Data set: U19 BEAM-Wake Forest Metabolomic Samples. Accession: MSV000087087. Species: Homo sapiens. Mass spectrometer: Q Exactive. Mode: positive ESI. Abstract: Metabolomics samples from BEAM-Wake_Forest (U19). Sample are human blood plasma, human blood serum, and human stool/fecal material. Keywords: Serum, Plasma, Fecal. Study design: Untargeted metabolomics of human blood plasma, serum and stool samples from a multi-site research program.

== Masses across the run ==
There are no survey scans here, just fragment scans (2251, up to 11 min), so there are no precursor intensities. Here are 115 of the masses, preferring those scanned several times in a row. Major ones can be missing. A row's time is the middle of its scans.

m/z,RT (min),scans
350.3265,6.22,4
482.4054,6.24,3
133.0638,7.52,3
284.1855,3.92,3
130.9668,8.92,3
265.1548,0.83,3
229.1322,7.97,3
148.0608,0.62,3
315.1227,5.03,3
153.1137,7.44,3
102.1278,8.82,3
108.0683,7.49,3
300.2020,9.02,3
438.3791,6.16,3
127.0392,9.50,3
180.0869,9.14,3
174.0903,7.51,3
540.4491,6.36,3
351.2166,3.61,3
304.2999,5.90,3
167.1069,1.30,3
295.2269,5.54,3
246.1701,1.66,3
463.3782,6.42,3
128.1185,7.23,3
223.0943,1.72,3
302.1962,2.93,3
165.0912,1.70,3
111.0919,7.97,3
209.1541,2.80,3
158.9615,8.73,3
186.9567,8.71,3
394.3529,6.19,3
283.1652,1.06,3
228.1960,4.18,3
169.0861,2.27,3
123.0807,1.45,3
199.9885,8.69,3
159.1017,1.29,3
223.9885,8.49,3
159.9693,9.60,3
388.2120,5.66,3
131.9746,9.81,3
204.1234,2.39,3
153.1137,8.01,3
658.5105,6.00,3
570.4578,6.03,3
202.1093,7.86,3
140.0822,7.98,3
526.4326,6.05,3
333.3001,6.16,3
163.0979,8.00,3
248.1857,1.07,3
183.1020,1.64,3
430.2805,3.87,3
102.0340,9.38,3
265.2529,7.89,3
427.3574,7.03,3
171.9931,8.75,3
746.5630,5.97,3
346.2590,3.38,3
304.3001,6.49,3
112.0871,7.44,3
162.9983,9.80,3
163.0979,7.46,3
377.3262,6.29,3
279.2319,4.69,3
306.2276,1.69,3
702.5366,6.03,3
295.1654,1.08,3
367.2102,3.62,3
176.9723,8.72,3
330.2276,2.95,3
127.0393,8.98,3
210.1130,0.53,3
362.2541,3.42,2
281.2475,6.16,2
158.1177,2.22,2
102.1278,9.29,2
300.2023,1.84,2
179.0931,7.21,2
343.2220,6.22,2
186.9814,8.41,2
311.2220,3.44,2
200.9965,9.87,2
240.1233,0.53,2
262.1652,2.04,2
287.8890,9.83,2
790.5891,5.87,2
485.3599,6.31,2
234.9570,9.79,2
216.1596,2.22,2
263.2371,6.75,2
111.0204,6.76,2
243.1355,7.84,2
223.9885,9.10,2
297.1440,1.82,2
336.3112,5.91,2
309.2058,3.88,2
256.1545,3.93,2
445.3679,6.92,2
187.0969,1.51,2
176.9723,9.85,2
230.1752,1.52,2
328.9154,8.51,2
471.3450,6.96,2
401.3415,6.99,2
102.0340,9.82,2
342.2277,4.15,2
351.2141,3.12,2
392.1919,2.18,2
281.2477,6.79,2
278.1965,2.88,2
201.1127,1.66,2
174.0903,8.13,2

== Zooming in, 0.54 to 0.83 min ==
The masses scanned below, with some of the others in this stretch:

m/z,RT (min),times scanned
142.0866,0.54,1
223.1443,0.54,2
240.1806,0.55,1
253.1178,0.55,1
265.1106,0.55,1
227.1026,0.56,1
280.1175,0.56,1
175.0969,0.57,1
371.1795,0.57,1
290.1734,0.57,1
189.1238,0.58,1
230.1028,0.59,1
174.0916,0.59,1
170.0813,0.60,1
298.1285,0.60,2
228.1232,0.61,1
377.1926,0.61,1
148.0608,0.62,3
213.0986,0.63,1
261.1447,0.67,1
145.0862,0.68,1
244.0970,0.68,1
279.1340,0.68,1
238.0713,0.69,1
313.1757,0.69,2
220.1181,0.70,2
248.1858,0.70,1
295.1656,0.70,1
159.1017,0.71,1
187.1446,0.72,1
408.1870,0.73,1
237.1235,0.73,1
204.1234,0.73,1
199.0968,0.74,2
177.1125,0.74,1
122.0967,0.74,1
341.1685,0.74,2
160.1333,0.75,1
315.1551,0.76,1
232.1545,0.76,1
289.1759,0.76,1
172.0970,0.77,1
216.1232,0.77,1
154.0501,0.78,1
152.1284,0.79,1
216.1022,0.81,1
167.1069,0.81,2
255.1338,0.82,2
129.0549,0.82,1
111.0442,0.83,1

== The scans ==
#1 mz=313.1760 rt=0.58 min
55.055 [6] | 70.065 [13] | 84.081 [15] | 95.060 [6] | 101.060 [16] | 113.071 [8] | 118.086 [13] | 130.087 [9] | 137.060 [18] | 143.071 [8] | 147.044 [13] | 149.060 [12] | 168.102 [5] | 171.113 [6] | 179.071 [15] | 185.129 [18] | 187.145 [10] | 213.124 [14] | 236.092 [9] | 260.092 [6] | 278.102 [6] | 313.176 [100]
Formula only (level 4): C15H24N2O5, [M+H]+.
Peak assignments:
55.055 C4H7+
70.065 C4H8N+
84.081 C5H10N+
95.060 C5H7N2+
101.060 C5H9O2+
113.071 C5H9N2O+
118.086 C5H12NO2+ (C10H13NO3 lost)
130.087 C6H12NO2+ (C9H13NO3 lost)
137.060 C8H9O2+ (C7H16N2O3 lost)
143.071 C7H11O3+ (C8H14N2O2 lost)
147.044 C9H7O2+
149.060 C9H9O2+ (C6H16N2O3 lost)
168.102 C9H14NO2+ (C6H11NO3 lost)
171.113 C8H15N2O2+ (C7H10O3 lost)
179.071 C10H11O3+ (C5H14N2O2 lost)
185.129 C9H17N2O2+ (C6H8O3 lost)
187.145 C9H19N2O2+ (C6H6O3 lost)
213.124 C10H17N2O3+ (C5H8O2 lost)
236.092 C12H14NO4+
313.176 C15H25N2O5+ precursor

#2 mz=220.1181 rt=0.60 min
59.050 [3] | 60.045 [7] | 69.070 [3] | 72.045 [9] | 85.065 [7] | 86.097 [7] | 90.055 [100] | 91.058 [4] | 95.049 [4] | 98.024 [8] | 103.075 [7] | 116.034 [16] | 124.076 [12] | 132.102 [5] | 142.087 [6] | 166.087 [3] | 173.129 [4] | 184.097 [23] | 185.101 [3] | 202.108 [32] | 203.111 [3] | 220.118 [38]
[M+H]+, C9H17NO5, CC(C)(CO)C(O)C(=O)NCCC(=O)O, pantothenic acid [level 2].
Peak assignments:
59.050 C3H7O+ (C6H11NO4 lost)
69.070 C5H9+ (C4H9NO5 lost)
72.045 C3H6NO+ (C6H12O4 lost)
85.065 C5H9O+ (C4H9NO4 lost)
86.097 C5H12N+ (C4H6O5 lost)
90.055 C3H8NO2+ (C6H10O3 lost)
95.049 C6H7O+
98.024 C4H4NO2+
103.075 C5H11O2+ (C4H7NO3 lost)
116.034 C4H6NO3+ (C5H12O2 lost)
124.076 C7H10NO+
142.087 C7H12NO2+ (C2H6O3 lost)
166.087 C9H12NO2+ (3 H2O lost)
184.097 C9H14NO3+ (2 H2O lost)
202.108 C9H16NO4+ (H2O lost)
220.118 C9H18NO5+ precursor

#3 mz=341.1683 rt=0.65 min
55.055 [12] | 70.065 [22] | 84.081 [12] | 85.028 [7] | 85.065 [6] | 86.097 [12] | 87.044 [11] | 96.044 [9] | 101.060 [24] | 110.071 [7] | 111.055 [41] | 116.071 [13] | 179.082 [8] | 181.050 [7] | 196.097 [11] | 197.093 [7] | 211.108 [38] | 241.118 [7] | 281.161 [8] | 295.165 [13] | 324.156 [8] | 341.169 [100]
Fragments with one fitting formula: 116.071 C5H10NO2+, 111.055 C5H7N2O+, 110.071 C5H8N3+, 101.060 C5H9O2+, 96.044 C5H6NO+, 87.044 C4H7O2+, 86.097 C5H12N+, 85.065 C5H9O+, 85.028 C4H5O2+, 84.081 C5H10N+, 70.065 C4H8N+, 55.055 C4H7+. Formula: undetermined. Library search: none.

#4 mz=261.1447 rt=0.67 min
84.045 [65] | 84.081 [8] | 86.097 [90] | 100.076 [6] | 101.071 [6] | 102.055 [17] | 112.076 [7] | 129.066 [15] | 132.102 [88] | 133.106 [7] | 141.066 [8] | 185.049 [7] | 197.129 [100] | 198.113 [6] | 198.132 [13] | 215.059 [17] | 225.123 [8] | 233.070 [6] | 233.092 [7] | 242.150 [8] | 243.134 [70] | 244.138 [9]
Ion C11H21N2O5+, likely [M+H]+ of C11H20N2O5; structure open. Estimated probability 0.96.
Possible structures for C11H20N2O5 [M+H]+ (probability):
glutamylisoleucine, CCC(C)C(NC(=O)C(N)CCC(=O)O)C(=O)O: 0.43
Glu-Leu, CC(C)CC(NC(=O)C(N)CCC(=O)O)C(=O)O: 0.03
gamma-Glu-Ile, CCC(C)C(NC(=O)CCC(N)C(=O)O)C(=O)O: 0.03
something else: 0.51
Peak assignments:
84.045 C4H6NO+ (C7H15NO4 lost)
84.081 C5H10N+ (C6H11NO5 lost)
86.097 C5H12N+ (C6H9NO5 lost)
100.076 C5H10NO+ (C6H11NO4 lost)
101.071 C4H9N2O+ (C7H12O4 lost)
102.055 C4H8NO2+ (C7H13NO3 lost)
112.076 C6H10NO+ (C5H11NO4 lost)
129.066 C5H9N2O2+ (C6H12O3 lost)
132.102 C6H14NO2+ (C5H7NO3 lost)
141.066 C6H9N2O2+ (C5H12O3 lost)
197.129 C10H17N2O2+ (CH2O2 + H2O lost)
198.113 C10H16NO3+ (CH5NO2 lost)
225.123 C11H17N2O3+ (2 H2O lost)
243.134 C11H19N2O4+ (H2O lost)

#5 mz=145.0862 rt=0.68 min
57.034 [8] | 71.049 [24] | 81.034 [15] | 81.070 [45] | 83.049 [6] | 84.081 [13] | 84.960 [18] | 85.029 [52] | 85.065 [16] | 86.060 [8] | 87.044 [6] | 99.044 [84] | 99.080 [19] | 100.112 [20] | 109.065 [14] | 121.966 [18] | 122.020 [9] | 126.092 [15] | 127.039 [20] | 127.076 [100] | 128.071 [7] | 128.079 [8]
Best formula C7H12O3 as [M+H]+; not identified further.
Peak assignments:
57.034 C3H5O+ (C4H8O2 lost)
71.049 C4H7O+ (C3H6O2 lost)
81.034 C5H5O+
81.070 C6H9+ (CH2O2 + H2O lost)
83.049 C5H7O+ (C2H6O2 lost)
85.029 C4H5O2+ (C3H8O lost)
85.065 C5H9O+ (C2H4O2 lost)
87.044 C4H7O2+ (C3H6O lost)
99.044 C5H7O2+ (C2H6O lost)
99.080 C6H11O+ (CH2O2 lost)
109.065 C7H9O+ (2 H2O lost)
127.076 C7H11O2+ (H2O lost)

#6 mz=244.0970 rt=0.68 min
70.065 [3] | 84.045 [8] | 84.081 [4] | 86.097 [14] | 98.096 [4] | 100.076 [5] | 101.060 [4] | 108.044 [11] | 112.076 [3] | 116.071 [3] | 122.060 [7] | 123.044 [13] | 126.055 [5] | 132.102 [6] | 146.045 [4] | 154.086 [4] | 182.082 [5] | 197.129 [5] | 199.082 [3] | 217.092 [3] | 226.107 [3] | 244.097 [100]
Ion C14H14NO3+, likely [M+H]+ of C14H13NO3; structure open.

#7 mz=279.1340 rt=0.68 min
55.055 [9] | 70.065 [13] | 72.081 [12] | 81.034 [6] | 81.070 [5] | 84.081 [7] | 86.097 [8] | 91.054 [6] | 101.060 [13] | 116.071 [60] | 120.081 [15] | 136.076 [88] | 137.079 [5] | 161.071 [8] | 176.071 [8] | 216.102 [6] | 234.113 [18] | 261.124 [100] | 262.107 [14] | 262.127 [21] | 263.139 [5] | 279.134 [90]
Ion C14H19N2O4+, likely [M+H]+ of C14H18N2O4; structure open. Estimated probability 0.98. Likely class: Carboxylic acids and derivatives.
Peak assignments:
55.055 C4H7+
70.065 C4H8N+
72.081 C4H10N+
81.034 C5H5O+ (C9H14N2O3 lost)
81.070 C6H9+ (C8H10N2O4 lost)
84.081 C5H10N+ (C9H9NO4 lost)
86.097 C5H12N+ (C9H7NO4 lost)
91.054 C7H7+ (C7H12N2O4 lost)
101.060 C5H9O2+ (C9H10N2O2 lost)
116.071 C5H10NO2+ (C9H9NO2 lost)
120.081 C8H10N+ (C6H9NO4 lost)
136.076 C8H10NO+ (C6H9NO3 lost)
161.071 C9H9N2O+ (C5H10O3 lost)
176.071 C10H10NO2+ (C4H9NO2 lost)
216.102 C13H14NO2+ (CH5NO2 lost)
234.113 C13H16NO3+ (CH3NO lost)
261.124 C14H17N2O3+ (H2O lost)
262.107 C14H16NO4+ (NH3 lost)
279.134 C14H19N2O4+ precursor

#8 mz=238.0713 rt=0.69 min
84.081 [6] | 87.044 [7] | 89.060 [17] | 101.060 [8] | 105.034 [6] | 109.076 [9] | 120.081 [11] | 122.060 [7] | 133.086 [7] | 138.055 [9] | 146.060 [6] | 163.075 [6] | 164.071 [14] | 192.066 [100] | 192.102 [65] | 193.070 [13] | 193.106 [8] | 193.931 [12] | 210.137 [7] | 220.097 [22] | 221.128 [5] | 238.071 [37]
The ion is C11H12NO5+. This scan alone may not settle the call.

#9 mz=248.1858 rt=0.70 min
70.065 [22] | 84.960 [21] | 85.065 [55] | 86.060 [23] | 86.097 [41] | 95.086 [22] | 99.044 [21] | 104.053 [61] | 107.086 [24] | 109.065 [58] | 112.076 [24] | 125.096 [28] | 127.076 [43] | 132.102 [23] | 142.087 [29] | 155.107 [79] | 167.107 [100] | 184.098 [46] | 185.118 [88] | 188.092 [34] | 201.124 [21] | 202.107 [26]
The ion is C12H26NO4+. Estimated probability 0.94.
Peak assignments:
85.065 C5H9O+ (C7H17NO3 lost)
95.086 C7H11+
99.044 C5H7O2+
107.086 C8H11+
109.065 C7H9O+
125.096 C8H13O+
127.076 C7H11O2+
155.107 C9H15O2+
167.107 C10H15O2+
185.118 C10H17O3+

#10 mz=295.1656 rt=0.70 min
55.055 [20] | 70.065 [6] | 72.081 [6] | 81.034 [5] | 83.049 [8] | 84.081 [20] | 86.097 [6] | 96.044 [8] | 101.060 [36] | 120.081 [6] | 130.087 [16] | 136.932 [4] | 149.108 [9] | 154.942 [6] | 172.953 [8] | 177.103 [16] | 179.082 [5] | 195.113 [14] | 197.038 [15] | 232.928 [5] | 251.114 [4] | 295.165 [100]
Comes out with scan 1, and together they fit one molecule, C15H24N2O5, as [M+H]+ there and [M+H-H2O]+ here. That would make the ion C15H23N2O4+.
Peak assignments:
55.055 C4H7+
70.065 C4H8N+
72.081 C4H10N+
81.034 C5H5O+
83.049 C5H7O+
84.081 C5H10N+
86.097 C5H12N+
96.044 C5H6NO+ (C10H17NO3 lost)
101.060 C5H9O2+ (C10H14N2O2 lost)
120.081 C8H10N+ (C7H13NO4 lost)
130.087 C6H12NO2+ (C9H11NO2 lost)
149.108 C9H13N2+ (C6H10O4 lost)
177.103 C10H13N2O+ (C5H10O3 lost)
179.082 C9H11N2O2+ (C6H12O2 lost)
195.113 C10H15N2O2+ (C5H8O2 lost)
295.165 C15H23N2O4+ precursor

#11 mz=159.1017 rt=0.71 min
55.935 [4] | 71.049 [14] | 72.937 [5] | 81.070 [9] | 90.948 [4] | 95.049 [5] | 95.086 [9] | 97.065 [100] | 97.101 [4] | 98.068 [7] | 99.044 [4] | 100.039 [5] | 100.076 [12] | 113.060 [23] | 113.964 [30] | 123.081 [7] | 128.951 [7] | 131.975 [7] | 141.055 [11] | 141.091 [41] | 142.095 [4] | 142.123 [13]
Ion C8H15O3+, likely [M+H]+ of C8H14O3; structure open. Estimated probability 0.92.
Peak assignments:
71.049 C4H7O+ (C4H8O2 lost)
81.070 C6H9+ (C2H6O3 lost)
95.049 C6H7O+
95.086 C7H11+ (CH2O2 + H2O lost)
97.065 C6H9O+ (C2H6O2 lost)
113.060 C6H9O2+ (C2H6O lost)
123.081 C8H11O+ (2 H2O lost)
141.091 C8H13O2+ (H2O lost)

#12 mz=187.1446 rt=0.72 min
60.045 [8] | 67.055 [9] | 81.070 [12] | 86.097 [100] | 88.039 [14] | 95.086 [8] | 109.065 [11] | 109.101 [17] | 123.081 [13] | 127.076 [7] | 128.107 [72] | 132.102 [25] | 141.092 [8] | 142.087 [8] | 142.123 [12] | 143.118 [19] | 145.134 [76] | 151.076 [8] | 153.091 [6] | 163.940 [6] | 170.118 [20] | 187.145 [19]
Likely N-(5-acetamidopentyl)acetamide, CC(=O)NCCCCCNC(C)=O (C9H18N2O2, [M+H]+). Estimated probability 0.73. Likely class: Carboxylic acids and derivatives.
Possible structures for C9H18N2O2 [M+H]+ (probability):
N-(5-acetamidopentyl)acetamide, CC(=O)NCCCCCNC(C)=O: 0.73
something else: 0.27
Peak assignments:
60.045 C2H6NO+ (C7H13NO lost)
67.055 C5H7+ (C4H12N2O2 lost)
81.070 C6H9+ (C3H10N2O2 lost)
86.097 C5H12N+ (C4H7NO2 lost)
88.039 C3H6NO2+ (C6H13N lost)
95.086 C7H11+ (C2H8N2O2 lost)
109.065 C7H9O+
109.101 C8H13+ (CH6N2O2 lost)
123.081 C8H11O+
127.076 C7H11O2+ (C2H8N2 lost)
128.107 C7H14NO+ (C2H5NO lost)
132.102 C6H14NO2+ (C3H5N lost)
141.092 C8H13O2+ (CH6N2 lost)
142.087 C7H12NO2+ (C2H7N lost)
142.123 C8H16NO+ (CH3NO lost)
143.118 C7H15N2O+ (C2H4O lost)
145.134 C7H17N2O+ (C2H2O lost)
170.118 C9H16NO2+ (NH3 lost)
187.145 C9H19N2O2+ precursor

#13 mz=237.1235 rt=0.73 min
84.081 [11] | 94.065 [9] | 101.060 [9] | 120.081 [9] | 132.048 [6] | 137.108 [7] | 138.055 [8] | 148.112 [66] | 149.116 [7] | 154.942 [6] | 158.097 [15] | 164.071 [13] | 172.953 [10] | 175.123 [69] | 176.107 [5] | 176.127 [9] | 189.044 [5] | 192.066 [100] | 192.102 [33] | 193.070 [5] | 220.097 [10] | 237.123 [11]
The ion is C12H17N2O3+. Estimated probability 0.98.
Possible structures for C12H18N2O4 [M+H-H2O]+ (probability):
pyrraline, NC(CCCCn1c(C=O)ccc1CO)C(=O)O: 0.15
something else: 0.85
Peak assignments:
84.081 C5H10N+ (C7H7NO3 lost)
94.065 C6H8N+ (C6H9NO3 lost)
101.060 C5H9O2+ (C7H8N2O lost)
120.081 C8H10N+ (C4H7NO3 lost)
137.108 C8H13N2+ (C4H4O3 lost)
138.055 C7H8NO2+ (C5H9NO lost)
148.112 C10H14N+ (C2H3NO3 lost)
158.097 C11H12N+ (CH5NO3 lost)
164.071 C9H10NO2+ (C3H7NO lost)
175.123 C11H15N2+ (CH2O3 lost)
176.107 C11H14NO+ (CH3NO2 lost)
192.066 C10H10NO3+ (C2H7N lost)
192.102 C11H14NO2+ (CH3NO lost)
220.097 C12H14NO3+ (NH3 lost)
237.123 C12H17N2O3+ precursor

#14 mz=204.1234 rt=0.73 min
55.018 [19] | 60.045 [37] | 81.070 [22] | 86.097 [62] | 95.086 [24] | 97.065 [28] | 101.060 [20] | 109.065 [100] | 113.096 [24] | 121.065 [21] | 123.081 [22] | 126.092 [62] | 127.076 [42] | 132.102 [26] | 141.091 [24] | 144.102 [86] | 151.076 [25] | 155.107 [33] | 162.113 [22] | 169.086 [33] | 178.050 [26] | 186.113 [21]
The ion is C9H18NO4+. Estimated probability 0.97.
Peak assignments:
55.018 C3H3O+ (C6H15NO3 lost)
60.045 C2H6NO+ (C7H12O3 lost)
81.070 C6H9+ (C3H9NO4 lost)
86.097 C5H12N+ (C4H6O4 lost)
95.086 C7H11+ (C2H7NO4 lost)
97.065 C6H9O+ (C3H9NO3 lost)
101.060 C5H9O2+ (C4H9NO2 lost)
109.065 C7H9O+
113.096 C7H13O+ (C2H5NO3 lost)
121.065 C8H9O+
123.081 C8H11O+
126.092 C7H12NO+ (C2H6O3 lost)
127.076 C7H11O2+ (C2H7NO2 lost)
132.102 C6H14NO2+ (C3H4O2 lost)
141.091 C8H13O2+ (CH5NO2 lost)
144.102 C7H14NO2+ (C2H4O2 lost)
151.076 C9H11O2+ (2 H2O + NH3 lost)
162.113 C7H16NO3+ (C2H2O lost)
169.086 C9H13O3+ (H2O + NH3 lost)
186.113 C9H16NO3+ (H2O lost)

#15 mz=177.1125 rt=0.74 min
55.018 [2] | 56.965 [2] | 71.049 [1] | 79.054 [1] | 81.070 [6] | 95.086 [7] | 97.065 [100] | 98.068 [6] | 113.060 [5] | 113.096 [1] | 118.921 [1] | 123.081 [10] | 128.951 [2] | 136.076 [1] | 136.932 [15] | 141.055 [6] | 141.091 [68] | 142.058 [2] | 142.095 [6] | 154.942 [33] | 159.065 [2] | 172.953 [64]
The ion is C8H17O4+. Estimated probability 0.95.
Possible structures for C8H16O4 [M+H]+ (probability):
2,3,5,6-tetramethyl-1,4-dioxane-2,5-diol, CC1OC(C)(O)C(C)OC1(C)O: 0.20
2-(hydroxymethyl)-2,4,5-trimethyloxolane-3,4-diol, CC1OC(C)(CO)C(O)C1(C)O: 0.07
4-hydroxy-3-(2-hydroxyethyl)-4-methylpentanoic acid, CC(C)(O)C(CCO)CC(=O)O (in silico): 0.03
something else: 0.70
Peak assignments:
81.070 C6H9+
95.086 C7H11+
97.065 C6H9O+
113.060 C6H9O2+
123.081 C8H11O+ (3 H2O lost)
141.091 C8H13O2+ (2 H2O lost)

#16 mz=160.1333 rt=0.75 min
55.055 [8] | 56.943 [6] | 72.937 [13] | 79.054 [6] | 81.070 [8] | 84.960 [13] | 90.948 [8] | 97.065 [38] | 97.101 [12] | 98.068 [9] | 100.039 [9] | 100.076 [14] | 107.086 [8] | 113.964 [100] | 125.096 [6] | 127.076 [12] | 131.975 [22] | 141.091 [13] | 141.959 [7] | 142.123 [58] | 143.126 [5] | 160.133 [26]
Ion formula probably C8H18NO2+. Much of the strong signal is not assigned to this ion.

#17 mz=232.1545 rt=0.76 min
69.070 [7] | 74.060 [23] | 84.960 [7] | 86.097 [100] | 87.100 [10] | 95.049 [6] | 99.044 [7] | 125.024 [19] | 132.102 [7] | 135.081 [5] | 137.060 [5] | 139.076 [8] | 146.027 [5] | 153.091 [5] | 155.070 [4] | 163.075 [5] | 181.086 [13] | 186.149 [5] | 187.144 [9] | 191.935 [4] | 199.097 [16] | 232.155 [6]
The ion is C11H22NO4+. Estimated probability 1.00. Likely class: Carboxylic acids and derivatives.
Peak assignments:
69.070 C5H9+ (C6H13NO4 lost)
74.060 C3H8NO+ (C8H14O3 lost)
86.097 C5H12N+ (C6H10O4 lost)
95.049 C6H7O+
99.044 C5H7O2+ (C6H15NO2 lost)
125.024 C6H5O3+
132.102 C6H14NO2+ (C5H8O2 lost)
135.081 C9H11O+
137.060 C8H9O2+
139.076 C8H11O2+
153.091 C9H13O2+
155.070 C8H11O3+
186.149 C10H20NO2+ (CH2O2 lost)
232.155 C11H22NO4+ precursor

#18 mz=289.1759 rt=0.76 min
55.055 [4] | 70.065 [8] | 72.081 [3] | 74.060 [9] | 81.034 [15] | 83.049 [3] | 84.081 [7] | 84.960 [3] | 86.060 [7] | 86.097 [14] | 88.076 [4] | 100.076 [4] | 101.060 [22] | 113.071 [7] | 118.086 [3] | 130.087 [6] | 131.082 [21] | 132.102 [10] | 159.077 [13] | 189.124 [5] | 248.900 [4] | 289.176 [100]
Ion formula probably C13H25N2O5+. Estimated probability 0.77.
Peak assignments:
55.055 C4H7+
70.065 C4H8N+
72.081 C4H10N+
74.060 C3H8NO+
81.034 C5H5O+
83.049 C5H7O+
84.081 C5H10N+
86.060 C4H8NO+
86.097 C5H12N+
88.076 C4H10NO+
100.076 C5H10NO+ (C8H15NO4 lost)
101.060 C5H9O2+ (C8H16N2O3 lost)
113.071 C5H9N2O+ (C8H16O4 lost)
118.086 C5H12NO2+ (C8H13NO3 lost)
130.087 C6H12NO2+ (C7H13NO3 lost)
131.082 C5H11N2O2+ (C8H14O3 lost)
132.102 C6H14NO2+ (C7H11NO3 lost)
159.077 C6H11N2O3+ (C7H14O2 lost)
189.124 C8H17N2O3+ (C5H8O2 lost)
289.176 C13H25N2O5+ precursor

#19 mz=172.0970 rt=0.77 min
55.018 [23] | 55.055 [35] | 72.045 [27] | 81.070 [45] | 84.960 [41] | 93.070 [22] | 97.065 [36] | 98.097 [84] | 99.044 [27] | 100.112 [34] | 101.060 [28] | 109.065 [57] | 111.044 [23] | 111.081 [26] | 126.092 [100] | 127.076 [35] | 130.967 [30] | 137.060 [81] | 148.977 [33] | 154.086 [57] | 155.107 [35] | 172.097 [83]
The ion is C8H14NO3+. Estimated probability 0.99.
Peak assignments:
55.018 C3H3O+ (C5H11NO2 lost)
55.055 C4H7+ (C4H7NO3 lost)
72.045 C3H6NO+ (C5H8O2 lost)
81.070 C6H9+ (C2H5NO3 lost)
93.070 C7H9+ (CH5NO3 lost)
97.065 C6H9O+ (C2H5NO2 lost)
98.097 C6H12N+ (C2H2O3 lost)
99.044 C5H7O2+ (C3H7NO lost)
100.112 C6H14N+ (C2O3 lost)
101.060 C5H9O2+ (C3H5NO lost)
109.065 C7H9O+ (CH5NO2 lost)
111.044 C6H7O2+ (C2H7NO lost)
111.081 C7H11O+ (CH3NO2 lost)
126.092 C7H12NO+ (CH2O2 lost)
127.076 C7H11O2+ (CH3NO lost)
137.060 C8H9O2+ (H2O + NH3 lost)
154.086 C8H12NO2+ (H2O lost)
172.097 C8H14NO3+ precursor

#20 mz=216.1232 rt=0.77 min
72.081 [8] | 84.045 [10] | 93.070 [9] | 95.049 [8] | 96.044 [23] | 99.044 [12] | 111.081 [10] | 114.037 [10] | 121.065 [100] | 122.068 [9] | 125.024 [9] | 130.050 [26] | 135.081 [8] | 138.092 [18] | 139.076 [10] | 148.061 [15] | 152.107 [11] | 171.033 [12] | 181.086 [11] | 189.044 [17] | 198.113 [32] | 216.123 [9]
The ion is C10H18NO4+. Estimated probability 0.99.
Peak assignments:
72.081 C4H10N+ (C6H8O4 lost)
84.045 C4H6NO+ (C6H12O3 lost)
93.070 C7H9+ (C3H9NO4 lost)
95.049 C6H7O+ (C4H11NO3 lost)
96.044 C5H6NO+ (C5H12O3 lost)
99.044 C5H7O2+ (C5H11NO2 lost)
111.081 C7H11O+ (C3H7NO3 lost)
121.065 C8H9O+
130.050 C5H8NO3+ (C5H10O lost)
135.081 C9H11O+
138.092 C8H12NO+ (C2H6O3 lost)
139.076 C8H11O2+ (C2H7NO2 lost)
148.061 C5H10NO4+ (C5H8 lost)
152.107 C9H14NO+ (CH2O2 + H2O lost)
181.086 C10H13O3+ (H2O + NH3 lost)
198.113 C10H16NO3+ (H2O lost)
216.123 C10H18NO4+ precursor

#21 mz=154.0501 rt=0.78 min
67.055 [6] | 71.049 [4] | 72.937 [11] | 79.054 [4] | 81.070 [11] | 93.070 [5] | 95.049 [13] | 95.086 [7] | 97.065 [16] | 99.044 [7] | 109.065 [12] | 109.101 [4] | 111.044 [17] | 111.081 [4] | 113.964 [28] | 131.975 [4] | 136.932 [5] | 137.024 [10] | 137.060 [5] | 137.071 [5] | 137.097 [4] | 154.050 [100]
Ion formula probably C7H8NO3+.

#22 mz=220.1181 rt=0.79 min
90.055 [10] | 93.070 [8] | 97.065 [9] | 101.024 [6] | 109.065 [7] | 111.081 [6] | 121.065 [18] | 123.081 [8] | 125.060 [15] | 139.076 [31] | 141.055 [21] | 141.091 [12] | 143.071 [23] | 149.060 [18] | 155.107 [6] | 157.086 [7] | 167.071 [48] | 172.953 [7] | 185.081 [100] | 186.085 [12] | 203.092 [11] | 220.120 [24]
Ion C9H18NO5+, likely [M+NH4]+ of C9H14O5; structure open. Estimated probability 0.97.
Possible structures for C9H14O5 [M+NH4]+ (probability):
3-hydroxy-4-(6-oxooxan-2-yl)butanoic acid, O=C(O)CC(O)CC1CCCC(=O)O1: 0.04
4-oxononanedioic acid, O=C(O)CCCCC(=O)CCC(=O)O: 0.04
O=C(O)CCC1CCC(CC(=O)O)O1 (in silico): 0.03
something else: 0.89
Peak assignments:
93.070 C7H9+
97.065 C6H9O+ (C3H9NO4 lost)
101.024 C4H5O3+ (C5H13NO2 lost)
109.065 C7H9O+
111.081 C7H11O+ (C2H7NO4 lost)
121.065 C8H9O+
123.081 C8H11O+
125.060 C7H9O2+
139.076 C8H11O2+
141.055 C7H9O3+
141.091 C8H13O2+ (CH5NO3 lost)
143.071 C7H11O3+ (C2H7NO2 lost)
149.060 C9H9O2+
157.086 C8H13O3+ (CH5NO2 lost)
167.071 C9H11O3+ (2 H2O + NH3 lost)
185.081 C9H13O4+ (H2O + NH3 lost)
203.092 C9H15O5+ (NH3 lost)
220.120 C9H18NO5+ precursor

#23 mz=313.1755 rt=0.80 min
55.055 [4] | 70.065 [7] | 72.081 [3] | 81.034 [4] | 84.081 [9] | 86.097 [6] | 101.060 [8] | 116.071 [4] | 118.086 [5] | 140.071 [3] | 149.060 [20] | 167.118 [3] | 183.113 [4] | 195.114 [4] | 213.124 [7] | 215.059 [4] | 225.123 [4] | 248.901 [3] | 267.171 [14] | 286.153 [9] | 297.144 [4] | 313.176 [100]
Ion formula probably C15H25N2O5+. Estimated probability 0.59.
Peak assignments:
55.055 C4H7+
70.065 C4H8N+
72.081 C4H10N+
81.034 C5H5O+
84.081 C5H10N+
86.097 C5H12N+
101.060 C5H9O2+
116.071 C5H10NO2+ (C10H15NO3 lost)
118.086 C5H12NO2+ (C10H13NO3 lost)
140.071 C7H10NO2+ (C8H15NO3 lost)
149.060 C9H9O2+ (C6H16N2O3 lost)
167.118 C9H15N2O+ (C6H10O4 lost)
183.113 C9H15N2O2+ (C6H10O3 lost)
195.114 C10H15N2O2+ (C5H10O3 lost)
213.124 C10H17N2O3+ (C5H8O2 lost)
225.123 C11H17N2O3+ (C4H8O2 lost)
267.171 C14H23N2O3+ (CH2O2 lost)
286.153 C13H22N2O5+•
297.144 C14H21N2O5+ (CH4 lost)
313.176 C15H25N2O5+ precursor

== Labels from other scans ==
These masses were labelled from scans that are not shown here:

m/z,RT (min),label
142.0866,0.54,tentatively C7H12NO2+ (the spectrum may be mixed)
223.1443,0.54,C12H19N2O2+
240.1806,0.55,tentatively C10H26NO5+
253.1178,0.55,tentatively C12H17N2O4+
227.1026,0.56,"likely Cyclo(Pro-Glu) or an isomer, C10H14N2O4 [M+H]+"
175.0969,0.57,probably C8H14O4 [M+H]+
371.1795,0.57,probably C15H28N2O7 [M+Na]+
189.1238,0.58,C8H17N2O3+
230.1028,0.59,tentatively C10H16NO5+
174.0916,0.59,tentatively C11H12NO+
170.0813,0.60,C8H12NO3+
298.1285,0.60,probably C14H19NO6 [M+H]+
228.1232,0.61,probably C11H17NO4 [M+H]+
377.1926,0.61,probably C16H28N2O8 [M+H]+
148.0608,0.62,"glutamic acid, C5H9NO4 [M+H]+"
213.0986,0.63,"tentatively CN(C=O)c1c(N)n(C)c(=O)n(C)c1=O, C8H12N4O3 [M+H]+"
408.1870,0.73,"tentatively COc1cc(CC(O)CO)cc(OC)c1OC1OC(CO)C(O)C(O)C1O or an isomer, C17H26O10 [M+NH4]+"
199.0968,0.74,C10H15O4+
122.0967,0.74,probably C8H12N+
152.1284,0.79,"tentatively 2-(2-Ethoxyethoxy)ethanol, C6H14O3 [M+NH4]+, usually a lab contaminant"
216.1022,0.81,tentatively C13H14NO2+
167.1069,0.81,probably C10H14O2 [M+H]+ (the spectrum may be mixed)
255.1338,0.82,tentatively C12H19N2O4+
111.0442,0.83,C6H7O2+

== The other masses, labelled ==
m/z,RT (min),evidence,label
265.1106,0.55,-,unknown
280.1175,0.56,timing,probably [M+H-H2O]+ of the molecule that gives 298.1285 (C14H19NO6)
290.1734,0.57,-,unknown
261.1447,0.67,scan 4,probably C11H20N2O5 [M+H]+
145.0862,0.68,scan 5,probably C7H12O3 [M+H]+
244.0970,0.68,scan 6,probably C14H13NO3 [M+H]+
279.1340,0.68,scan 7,probably C14H18N2O4 [M+H]+
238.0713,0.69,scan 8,probably C11H12NO5+
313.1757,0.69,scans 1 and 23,probably C15H24N2O5 [M+H]+
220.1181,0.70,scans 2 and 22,"putatively pantothenic acid, C9H17NO5 [M+H]+"
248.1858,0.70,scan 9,C12H26NO4+
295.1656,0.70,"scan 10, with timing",probably [M+H-H2O]+ of the molecule that gives 313.1757 (C15H24N2O5)
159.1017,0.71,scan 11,probably C8H14O3 [M+H]+
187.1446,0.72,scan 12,"likely N-(5-acetamidopentyl)acetamide, C9H18N2O2 [M+H]+"
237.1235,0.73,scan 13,C12H17N2O3+
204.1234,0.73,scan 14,C9H18NO4+
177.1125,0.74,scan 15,C8H17O4+
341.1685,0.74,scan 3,unknown
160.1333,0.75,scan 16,tentatively C8H18NO2+ (the spectrum may be mixed)
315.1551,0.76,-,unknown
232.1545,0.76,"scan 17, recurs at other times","C11H22NO4+ (perhaps background, or a peak's tail)"
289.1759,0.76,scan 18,tentatively C13H25N2O5+
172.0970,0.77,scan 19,C8H14NO3+
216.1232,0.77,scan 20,C10H18NO4+
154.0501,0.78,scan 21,tentatively C7H8NO3+
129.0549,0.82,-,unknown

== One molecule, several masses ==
- At 0.60 min, 2 masses probably come from one molecule, C14H19NO6: 298.1285 [M+H]+ and 280.1175 [M+H-H2O]+.
- At 0.69 min, 2 masses probably come from one molecule, C15H24N2O5: 313.1757 [M+H]+ and 295.1656 [M+H-H2O]+.